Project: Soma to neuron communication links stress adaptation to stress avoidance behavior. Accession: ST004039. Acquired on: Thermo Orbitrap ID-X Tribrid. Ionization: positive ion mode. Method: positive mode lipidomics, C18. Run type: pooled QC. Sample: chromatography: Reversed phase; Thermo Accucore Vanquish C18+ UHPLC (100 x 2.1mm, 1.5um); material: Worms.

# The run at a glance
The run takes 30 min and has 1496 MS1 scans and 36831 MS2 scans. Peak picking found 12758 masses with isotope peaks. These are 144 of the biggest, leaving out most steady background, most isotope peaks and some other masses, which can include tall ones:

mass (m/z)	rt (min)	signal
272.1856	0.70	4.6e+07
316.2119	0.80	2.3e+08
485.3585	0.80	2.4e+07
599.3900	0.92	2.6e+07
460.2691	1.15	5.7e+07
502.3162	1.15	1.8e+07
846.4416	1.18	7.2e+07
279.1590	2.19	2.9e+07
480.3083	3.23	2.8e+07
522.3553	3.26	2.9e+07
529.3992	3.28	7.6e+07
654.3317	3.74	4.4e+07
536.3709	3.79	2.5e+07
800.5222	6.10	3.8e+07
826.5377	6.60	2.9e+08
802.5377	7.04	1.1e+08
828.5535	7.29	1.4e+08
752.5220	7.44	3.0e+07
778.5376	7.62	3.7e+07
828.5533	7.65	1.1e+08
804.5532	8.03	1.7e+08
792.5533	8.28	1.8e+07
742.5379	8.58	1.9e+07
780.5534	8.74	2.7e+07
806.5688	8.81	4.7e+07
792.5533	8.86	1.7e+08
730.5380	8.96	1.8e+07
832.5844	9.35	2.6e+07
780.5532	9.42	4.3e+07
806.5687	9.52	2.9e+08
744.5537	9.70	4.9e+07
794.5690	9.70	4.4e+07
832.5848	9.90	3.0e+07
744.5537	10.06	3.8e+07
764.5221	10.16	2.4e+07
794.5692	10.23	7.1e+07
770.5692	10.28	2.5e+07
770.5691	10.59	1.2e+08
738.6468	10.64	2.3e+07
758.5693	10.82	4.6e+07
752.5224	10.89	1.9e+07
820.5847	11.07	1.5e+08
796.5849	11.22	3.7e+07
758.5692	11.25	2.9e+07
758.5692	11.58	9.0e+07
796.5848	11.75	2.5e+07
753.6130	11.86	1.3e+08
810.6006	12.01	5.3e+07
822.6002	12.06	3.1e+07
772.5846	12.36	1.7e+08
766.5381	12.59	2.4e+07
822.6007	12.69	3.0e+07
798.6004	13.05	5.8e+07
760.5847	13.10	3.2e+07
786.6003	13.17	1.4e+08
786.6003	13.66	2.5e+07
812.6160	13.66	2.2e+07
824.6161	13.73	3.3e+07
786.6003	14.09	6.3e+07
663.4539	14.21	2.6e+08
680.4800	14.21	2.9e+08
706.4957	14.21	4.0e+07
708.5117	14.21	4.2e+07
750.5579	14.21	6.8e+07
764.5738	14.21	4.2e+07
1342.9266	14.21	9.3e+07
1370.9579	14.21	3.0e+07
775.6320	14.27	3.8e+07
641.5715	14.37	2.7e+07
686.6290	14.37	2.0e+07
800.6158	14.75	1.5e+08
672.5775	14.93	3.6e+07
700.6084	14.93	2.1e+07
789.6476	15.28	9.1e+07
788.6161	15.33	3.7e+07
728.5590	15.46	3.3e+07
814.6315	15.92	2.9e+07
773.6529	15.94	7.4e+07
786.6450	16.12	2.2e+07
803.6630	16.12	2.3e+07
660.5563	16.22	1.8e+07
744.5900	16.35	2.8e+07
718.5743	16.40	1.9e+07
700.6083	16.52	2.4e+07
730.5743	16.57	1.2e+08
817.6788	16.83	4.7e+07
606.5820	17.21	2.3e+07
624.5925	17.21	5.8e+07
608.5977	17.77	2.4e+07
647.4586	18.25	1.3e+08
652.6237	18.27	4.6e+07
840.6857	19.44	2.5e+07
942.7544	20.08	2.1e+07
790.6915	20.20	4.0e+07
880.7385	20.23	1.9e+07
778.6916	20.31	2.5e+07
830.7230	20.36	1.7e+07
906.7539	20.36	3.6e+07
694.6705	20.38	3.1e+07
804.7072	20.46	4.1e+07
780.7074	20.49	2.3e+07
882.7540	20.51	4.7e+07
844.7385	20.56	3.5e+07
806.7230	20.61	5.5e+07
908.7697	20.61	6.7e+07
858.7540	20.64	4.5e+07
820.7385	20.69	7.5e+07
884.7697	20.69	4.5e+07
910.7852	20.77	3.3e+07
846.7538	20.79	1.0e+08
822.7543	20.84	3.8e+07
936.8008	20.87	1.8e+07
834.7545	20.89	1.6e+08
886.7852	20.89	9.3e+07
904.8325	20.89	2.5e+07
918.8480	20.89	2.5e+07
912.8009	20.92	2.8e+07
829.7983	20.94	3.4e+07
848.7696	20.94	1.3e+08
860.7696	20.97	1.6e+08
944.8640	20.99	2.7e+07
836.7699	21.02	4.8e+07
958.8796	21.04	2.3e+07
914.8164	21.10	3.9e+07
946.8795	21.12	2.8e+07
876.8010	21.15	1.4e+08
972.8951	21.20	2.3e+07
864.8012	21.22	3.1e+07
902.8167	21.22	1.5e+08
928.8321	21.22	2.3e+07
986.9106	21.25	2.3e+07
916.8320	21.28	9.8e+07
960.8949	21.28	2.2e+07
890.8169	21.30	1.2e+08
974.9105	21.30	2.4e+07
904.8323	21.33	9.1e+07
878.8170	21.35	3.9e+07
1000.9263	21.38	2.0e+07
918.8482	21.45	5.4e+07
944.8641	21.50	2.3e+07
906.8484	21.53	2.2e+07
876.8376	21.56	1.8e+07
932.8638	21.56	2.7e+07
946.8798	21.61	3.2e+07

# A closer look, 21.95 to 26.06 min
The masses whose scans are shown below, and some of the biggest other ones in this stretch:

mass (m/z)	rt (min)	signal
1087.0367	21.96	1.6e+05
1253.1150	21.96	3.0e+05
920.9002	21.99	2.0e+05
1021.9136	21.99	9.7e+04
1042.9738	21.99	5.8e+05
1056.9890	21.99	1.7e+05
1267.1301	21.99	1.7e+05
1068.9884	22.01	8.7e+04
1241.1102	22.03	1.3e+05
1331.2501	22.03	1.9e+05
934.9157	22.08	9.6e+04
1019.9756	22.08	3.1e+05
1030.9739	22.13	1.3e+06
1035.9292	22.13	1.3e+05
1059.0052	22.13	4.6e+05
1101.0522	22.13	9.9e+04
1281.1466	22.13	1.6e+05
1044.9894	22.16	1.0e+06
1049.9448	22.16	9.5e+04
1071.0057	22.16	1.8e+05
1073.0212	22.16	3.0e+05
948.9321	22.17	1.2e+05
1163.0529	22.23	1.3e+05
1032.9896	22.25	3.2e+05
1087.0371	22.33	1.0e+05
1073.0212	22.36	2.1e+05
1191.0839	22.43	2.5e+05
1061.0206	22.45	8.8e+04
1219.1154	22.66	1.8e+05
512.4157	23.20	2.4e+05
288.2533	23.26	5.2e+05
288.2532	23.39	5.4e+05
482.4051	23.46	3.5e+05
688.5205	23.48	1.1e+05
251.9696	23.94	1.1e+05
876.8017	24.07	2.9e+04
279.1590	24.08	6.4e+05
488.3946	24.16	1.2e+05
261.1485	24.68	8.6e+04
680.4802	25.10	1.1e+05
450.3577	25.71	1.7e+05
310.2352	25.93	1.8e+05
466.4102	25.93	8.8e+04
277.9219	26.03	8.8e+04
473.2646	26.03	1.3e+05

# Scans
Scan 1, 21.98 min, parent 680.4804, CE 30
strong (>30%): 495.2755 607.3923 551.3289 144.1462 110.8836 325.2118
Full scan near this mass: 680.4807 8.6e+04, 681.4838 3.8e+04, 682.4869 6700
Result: Best ion formula, uncertain: C42H67NO4P+. This scan alone may not settle the call. Some main peaks are unassigned, so the spectrum may be mixed.

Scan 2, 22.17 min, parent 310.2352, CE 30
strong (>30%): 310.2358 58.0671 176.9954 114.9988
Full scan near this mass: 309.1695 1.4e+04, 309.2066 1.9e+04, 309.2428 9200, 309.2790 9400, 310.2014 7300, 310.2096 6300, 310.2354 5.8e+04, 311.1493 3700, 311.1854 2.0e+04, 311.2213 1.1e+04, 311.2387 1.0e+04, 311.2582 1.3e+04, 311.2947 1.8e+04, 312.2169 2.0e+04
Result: The ion is C16H33NNaO3+. This ion alone may not settle the call. Some main peaks are unassigned, so the spectrum may be mixed.

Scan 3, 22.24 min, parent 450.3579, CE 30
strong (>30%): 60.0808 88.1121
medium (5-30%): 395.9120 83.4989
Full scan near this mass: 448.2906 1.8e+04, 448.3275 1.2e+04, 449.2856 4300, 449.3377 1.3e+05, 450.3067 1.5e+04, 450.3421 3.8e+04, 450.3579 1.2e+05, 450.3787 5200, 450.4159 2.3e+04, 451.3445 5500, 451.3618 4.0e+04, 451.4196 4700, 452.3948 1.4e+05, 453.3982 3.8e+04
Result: Best ion formula, uncertain: C27H48NO4+. This scan alone may not settle the call. Estimated probability 0.87.
Fragment ions: 88.1121 C5H14N+; 60.0808 C3H10N+

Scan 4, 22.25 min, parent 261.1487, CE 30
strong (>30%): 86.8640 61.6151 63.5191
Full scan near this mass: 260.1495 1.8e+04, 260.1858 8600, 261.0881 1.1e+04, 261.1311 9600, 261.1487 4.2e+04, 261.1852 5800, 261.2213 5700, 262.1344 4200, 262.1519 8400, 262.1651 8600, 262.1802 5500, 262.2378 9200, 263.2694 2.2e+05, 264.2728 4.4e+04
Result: The ion is C16H21O3+. This ion alone may not settle the call. Some main peaks are unassigned, so the spectrum may be mixed.

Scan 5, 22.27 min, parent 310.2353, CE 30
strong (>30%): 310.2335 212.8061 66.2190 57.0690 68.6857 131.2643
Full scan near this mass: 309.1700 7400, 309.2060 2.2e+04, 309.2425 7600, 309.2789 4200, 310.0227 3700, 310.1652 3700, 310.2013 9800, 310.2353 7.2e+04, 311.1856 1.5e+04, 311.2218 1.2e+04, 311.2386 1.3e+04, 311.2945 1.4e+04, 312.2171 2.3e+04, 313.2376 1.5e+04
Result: The ion is C16H33NNaO3+. This ion alone may not settle the call. Some main peaks are unassigned, so the spectrum may be mixed.

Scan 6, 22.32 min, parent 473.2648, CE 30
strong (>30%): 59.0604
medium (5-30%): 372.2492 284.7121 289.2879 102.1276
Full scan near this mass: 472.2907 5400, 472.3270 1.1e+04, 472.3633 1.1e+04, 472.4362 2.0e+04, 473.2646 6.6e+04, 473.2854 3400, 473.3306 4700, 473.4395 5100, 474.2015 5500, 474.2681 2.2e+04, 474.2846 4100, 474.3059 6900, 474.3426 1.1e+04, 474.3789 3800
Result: Candidate ion formulas, none certain: C26H37N2O6+ 0.66. The first would be C26H36N2O6 as [M+H]+. If C26H37N2O6+: fragment formulas: 102.1276 C6H16N+, 59.0604 C2H7N2+.

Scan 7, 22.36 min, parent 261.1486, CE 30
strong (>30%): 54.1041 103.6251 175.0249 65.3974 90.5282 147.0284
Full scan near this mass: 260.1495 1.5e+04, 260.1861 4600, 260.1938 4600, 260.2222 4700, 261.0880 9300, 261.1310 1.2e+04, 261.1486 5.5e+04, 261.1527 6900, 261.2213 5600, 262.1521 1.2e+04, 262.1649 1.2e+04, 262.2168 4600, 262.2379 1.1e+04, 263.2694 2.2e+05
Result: The ion is C16H21O3+. This ion alone may not settle the call. Some main peaks are unassigned, so the spectrum may be mixed.

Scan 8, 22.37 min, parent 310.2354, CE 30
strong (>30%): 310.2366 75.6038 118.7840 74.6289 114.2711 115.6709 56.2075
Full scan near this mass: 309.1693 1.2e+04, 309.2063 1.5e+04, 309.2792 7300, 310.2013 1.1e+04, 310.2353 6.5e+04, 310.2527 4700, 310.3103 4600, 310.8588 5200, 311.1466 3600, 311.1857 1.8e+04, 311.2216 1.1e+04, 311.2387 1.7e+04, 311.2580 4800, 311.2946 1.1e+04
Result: The ion is C16H33NNaO3+. This ion alone may not settle the call. Some main peaks are unassigned, so the spectrum may be mixed.

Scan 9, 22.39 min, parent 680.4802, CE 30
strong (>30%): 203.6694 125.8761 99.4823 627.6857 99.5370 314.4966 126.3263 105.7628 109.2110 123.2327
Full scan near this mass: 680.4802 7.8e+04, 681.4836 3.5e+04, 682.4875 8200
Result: Best ion formula, uncertain: C42H67NO4P+. This scan alone may not settle the call. Some main peaks are unassigned, so the spectrum may be mixed.

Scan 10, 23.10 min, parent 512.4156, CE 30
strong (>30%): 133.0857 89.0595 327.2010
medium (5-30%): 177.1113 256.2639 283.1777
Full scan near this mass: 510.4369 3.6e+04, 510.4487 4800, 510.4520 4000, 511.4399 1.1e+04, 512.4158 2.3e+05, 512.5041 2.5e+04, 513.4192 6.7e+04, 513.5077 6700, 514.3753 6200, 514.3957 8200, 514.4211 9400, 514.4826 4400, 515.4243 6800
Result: Ion C26H58NO8+, likely [M+NH4]+ of C26H54O8; structure open. Estimated probability 0.96. Likely class: Organooxygen compounds.
Fragment ions: 327.2010 C14H31O8+ (loss of C12H27N); 256.2639 C16H34NO+; 177.1113 C8H17O4+; 133.0857 C6H13O3+; 89.0595 C4H9O2+

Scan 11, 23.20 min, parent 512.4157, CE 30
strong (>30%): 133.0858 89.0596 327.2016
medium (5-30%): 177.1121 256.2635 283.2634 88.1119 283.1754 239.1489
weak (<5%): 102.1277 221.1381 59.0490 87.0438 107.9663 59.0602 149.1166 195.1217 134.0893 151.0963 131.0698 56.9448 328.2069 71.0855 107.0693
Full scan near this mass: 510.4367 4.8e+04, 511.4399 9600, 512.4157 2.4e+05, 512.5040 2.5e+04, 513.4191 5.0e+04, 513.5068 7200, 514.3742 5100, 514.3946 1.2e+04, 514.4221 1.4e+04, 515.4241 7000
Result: Ion C26H58NO8+, likely [M+NH4]+ of C26H54O8; structure open. Estimated probability 0.94. Likely class: Organooxygen compounds.
Fragment ions: 327.2016 C14H31O8+ (loss of C12H27N); 283.1754 C12H27O7+; 256.2635 C16H34NO+; 239.1489 C10H23O6+; 177.1121 C8H17O4+; 133.0858 C6H13O3+; 89.0596 C4H9O2+

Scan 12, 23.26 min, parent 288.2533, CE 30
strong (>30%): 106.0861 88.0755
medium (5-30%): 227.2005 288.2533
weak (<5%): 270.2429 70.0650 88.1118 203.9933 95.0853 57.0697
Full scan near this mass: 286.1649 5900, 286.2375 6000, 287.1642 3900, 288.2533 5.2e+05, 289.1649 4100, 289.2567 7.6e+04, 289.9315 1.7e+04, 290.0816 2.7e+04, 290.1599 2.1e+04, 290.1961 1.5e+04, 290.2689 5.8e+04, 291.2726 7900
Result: [M+H]+, C16H33NO3, CCCCCCCCCCCC(=O)N(CCO)CCO, Lauryl diethanolamide [level 2] The spectrum does not place double bonds or branches.
Fragment ions: 288.2533 precursor; 270.2429 C16H32NO2+ (loss of H2O); 227.2005 C14H27O2+ (loss of C2H7NO); 106.0861 C4H12NO2+ (loss of C12H22O); 88.0755 C4H10NO+; 70.0650 C4H8N+

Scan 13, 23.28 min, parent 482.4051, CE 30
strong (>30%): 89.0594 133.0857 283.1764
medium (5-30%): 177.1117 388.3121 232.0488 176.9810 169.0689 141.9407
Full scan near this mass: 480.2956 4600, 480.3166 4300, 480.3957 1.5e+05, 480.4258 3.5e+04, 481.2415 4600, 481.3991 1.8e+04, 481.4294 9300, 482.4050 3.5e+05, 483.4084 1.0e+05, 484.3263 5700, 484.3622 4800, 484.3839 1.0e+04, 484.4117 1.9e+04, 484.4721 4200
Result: Ion C25H56NO7+, likely [M+NH4]+ of C25H52O7; structure open. Estimated probability 0.92.
Chance of each structure for C25H52O7 [M+NH4]+: CCCCCCCCCCCCCOCCOCCOCCOCCOCCOCCO (0.28); CCCCCCCCCCCC(C)OCCOCCOCCOCCOCCOCCO (in silico) (0.06); not listed (0.66)

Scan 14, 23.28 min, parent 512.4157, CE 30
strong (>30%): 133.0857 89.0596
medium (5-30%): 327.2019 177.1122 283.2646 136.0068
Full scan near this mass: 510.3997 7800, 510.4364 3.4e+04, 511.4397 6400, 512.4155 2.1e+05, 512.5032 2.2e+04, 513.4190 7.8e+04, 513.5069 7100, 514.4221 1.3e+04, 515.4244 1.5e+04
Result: Ion C26H58NO8+, likely [M+NH4]+ of C26H54O8; structure open. Estimated probability 0.96. Likely class: Organooxygen compounds.
Fragment ions: 177.1122 C8H17O4+; 133.0857 C6H13O3+; 89.0596 C4H9O2+

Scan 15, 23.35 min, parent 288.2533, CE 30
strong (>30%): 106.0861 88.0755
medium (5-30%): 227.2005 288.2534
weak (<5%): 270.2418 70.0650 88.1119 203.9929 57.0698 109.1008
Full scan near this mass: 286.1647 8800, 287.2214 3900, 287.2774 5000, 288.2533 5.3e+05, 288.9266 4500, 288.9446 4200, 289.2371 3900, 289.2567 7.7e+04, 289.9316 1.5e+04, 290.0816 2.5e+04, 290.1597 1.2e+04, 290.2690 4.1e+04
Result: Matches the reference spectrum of Lauryl diethanolamide. Formula C16H33NO3, ion [M+H]+, structure CCCCCCCCCCCC(=O)N(CCO)CCO. Branching and double-bond position are not determined by this spectrum.
Fragment ions: 288.2534 precursor; 270.2418 C16H32NO2+ (loss of H2O); 227.2005 C14H27O2+ (loss of C2H7NO); 106.0861 C4H12NO2+ (loss of C12H22O); 88.0755 C4H10NO+; 70.0650 C4H8N+

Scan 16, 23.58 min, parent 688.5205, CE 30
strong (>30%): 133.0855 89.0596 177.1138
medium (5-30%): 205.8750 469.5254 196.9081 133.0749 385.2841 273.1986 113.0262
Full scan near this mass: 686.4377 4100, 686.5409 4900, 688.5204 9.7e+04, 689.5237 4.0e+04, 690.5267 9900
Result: The ion is C34H74NO12+. Estimated probability 0.98.
Fragment ions: 177.1138 C11H15NO+•; 133.0855 C6H13O3+; 89.0596 C4H9O2+

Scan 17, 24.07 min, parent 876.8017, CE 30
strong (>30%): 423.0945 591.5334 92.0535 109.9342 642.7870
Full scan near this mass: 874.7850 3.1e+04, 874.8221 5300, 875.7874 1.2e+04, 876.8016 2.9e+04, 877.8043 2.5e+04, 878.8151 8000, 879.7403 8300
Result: Best ion formula, uncertain: C55H106NO6+. Some main peaks are unassigned, so the spectrum may be mixed.

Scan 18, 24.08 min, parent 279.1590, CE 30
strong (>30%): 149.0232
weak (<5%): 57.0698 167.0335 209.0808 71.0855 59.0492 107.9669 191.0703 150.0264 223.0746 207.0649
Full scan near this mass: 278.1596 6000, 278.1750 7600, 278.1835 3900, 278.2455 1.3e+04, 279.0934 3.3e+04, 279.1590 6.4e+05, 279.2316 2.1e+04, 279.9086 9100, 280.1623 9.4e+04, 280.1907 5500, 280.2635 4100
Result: Tentatively MEHP, CCCCC(CC)COC(=O)c1ccccc1C(=O)O (C16H22O4, [M+H]+). Estimated probability 0.65. Likely class: Benzene and substituted derivatives.
Fragment ions: 149.0232 C8H5O3+ (loss of C8H18O); 57.0698 C4H9+
Chance of each structure for C16H22O4 [M+H]+: MEHP, CCCCC(CC)COC(=O)c1ccccc1C(=O)O (0.65); Octyl hydrogen phthalate, CCCCCCCCOC(=O)c1ccccc1C(=O)O (0.04); not listed (0.31)

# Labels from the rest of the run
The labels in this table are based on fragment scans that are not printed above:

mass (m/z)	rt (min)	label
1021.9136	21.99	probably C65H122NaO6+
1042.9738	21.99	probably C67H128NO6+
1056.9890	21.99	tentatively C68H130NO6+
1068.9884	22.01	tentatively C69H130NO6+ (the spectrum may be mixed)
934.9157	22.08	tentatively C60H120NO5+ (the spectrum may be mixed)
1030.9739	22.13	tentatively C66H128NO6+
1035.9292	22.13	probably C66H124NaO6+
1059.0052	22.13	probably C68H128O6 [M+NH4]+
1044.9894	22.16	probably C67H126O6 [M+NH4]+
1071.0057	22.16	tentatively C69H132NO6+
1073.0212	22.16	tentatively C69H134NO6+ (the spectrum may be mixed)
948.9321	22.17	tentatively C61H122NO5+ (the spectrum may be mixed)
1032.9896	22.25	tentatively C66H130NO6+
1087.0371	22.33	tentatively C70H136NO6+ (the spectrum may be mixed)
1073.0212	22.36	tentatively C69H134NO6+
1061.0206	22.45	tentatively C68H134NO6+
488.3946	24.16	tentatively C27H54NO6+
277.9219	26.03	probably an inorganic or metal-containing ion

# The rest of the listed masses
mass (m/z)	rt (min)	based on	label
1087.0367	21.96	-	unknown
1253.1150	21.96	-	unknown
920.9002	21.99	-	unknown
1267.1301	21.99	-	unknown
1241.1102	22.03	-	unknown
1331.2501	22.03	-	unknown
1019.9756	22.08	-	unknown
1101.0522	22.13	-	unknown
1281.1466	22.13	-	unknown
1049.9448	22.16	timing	probably [M+Na]+ of the molecule that gives 1044.9894 (C67H126O6)
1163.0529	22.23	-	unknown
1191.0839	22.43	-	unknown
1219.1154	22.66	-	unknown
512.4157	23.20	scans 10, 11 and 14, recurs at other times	probably C26H54O8 [M+NH4]+ (perhaps background, or a peak's tail)
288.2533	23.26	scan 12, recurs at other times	putatively Lauryl diethanolamide or an isomer, C16H33NO3 [M+H]+, usually a lab contaminant (perhaps background, or a peak's tail)
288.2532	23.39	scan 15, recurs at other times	putatively Lauryl diethanolamide or an isomer, C16H33NO3 [M+H]+, usually a lab contaminant (perhaps background, or a peak's tail)
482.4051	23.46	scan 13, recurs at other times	probably C25H52O7 [M+NH4]+ (perhaps background, or a peak's tail)
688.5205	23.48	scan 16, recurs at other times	C34H74NO12+ (perhaps background, or a peak's tail)
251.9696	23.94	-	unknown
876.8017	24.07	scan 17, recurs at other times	tentatively C55H106NO6+ (the spectrum may be mixed) (perhaps background, or a peak's tail)
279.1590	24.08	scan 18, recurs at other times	tentatively MEHP, C16H22O4 [M+H]+, usually a lab contaminant (perhaps background, or a peak's tail)
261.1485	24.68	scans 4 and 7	probably C16H21O3+ (the spectrum may be mixed)
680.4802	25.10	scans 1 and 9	tentatively C42H67NO4P+ (the spectrum may be mixed)
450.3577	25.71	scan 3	tentatively C27H48NO4+
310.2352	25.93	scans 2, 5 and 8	probably C16H33NNaO3+ (the spectrum may be mixed)
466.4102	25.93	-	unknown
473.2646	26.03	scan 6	unknown

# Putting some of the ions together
- At 22.16 min, 2 masses probably come from one molecule, C67H126O6: 1044.9894 [M+NH4]+ and 1049.9448 [M+Na]+.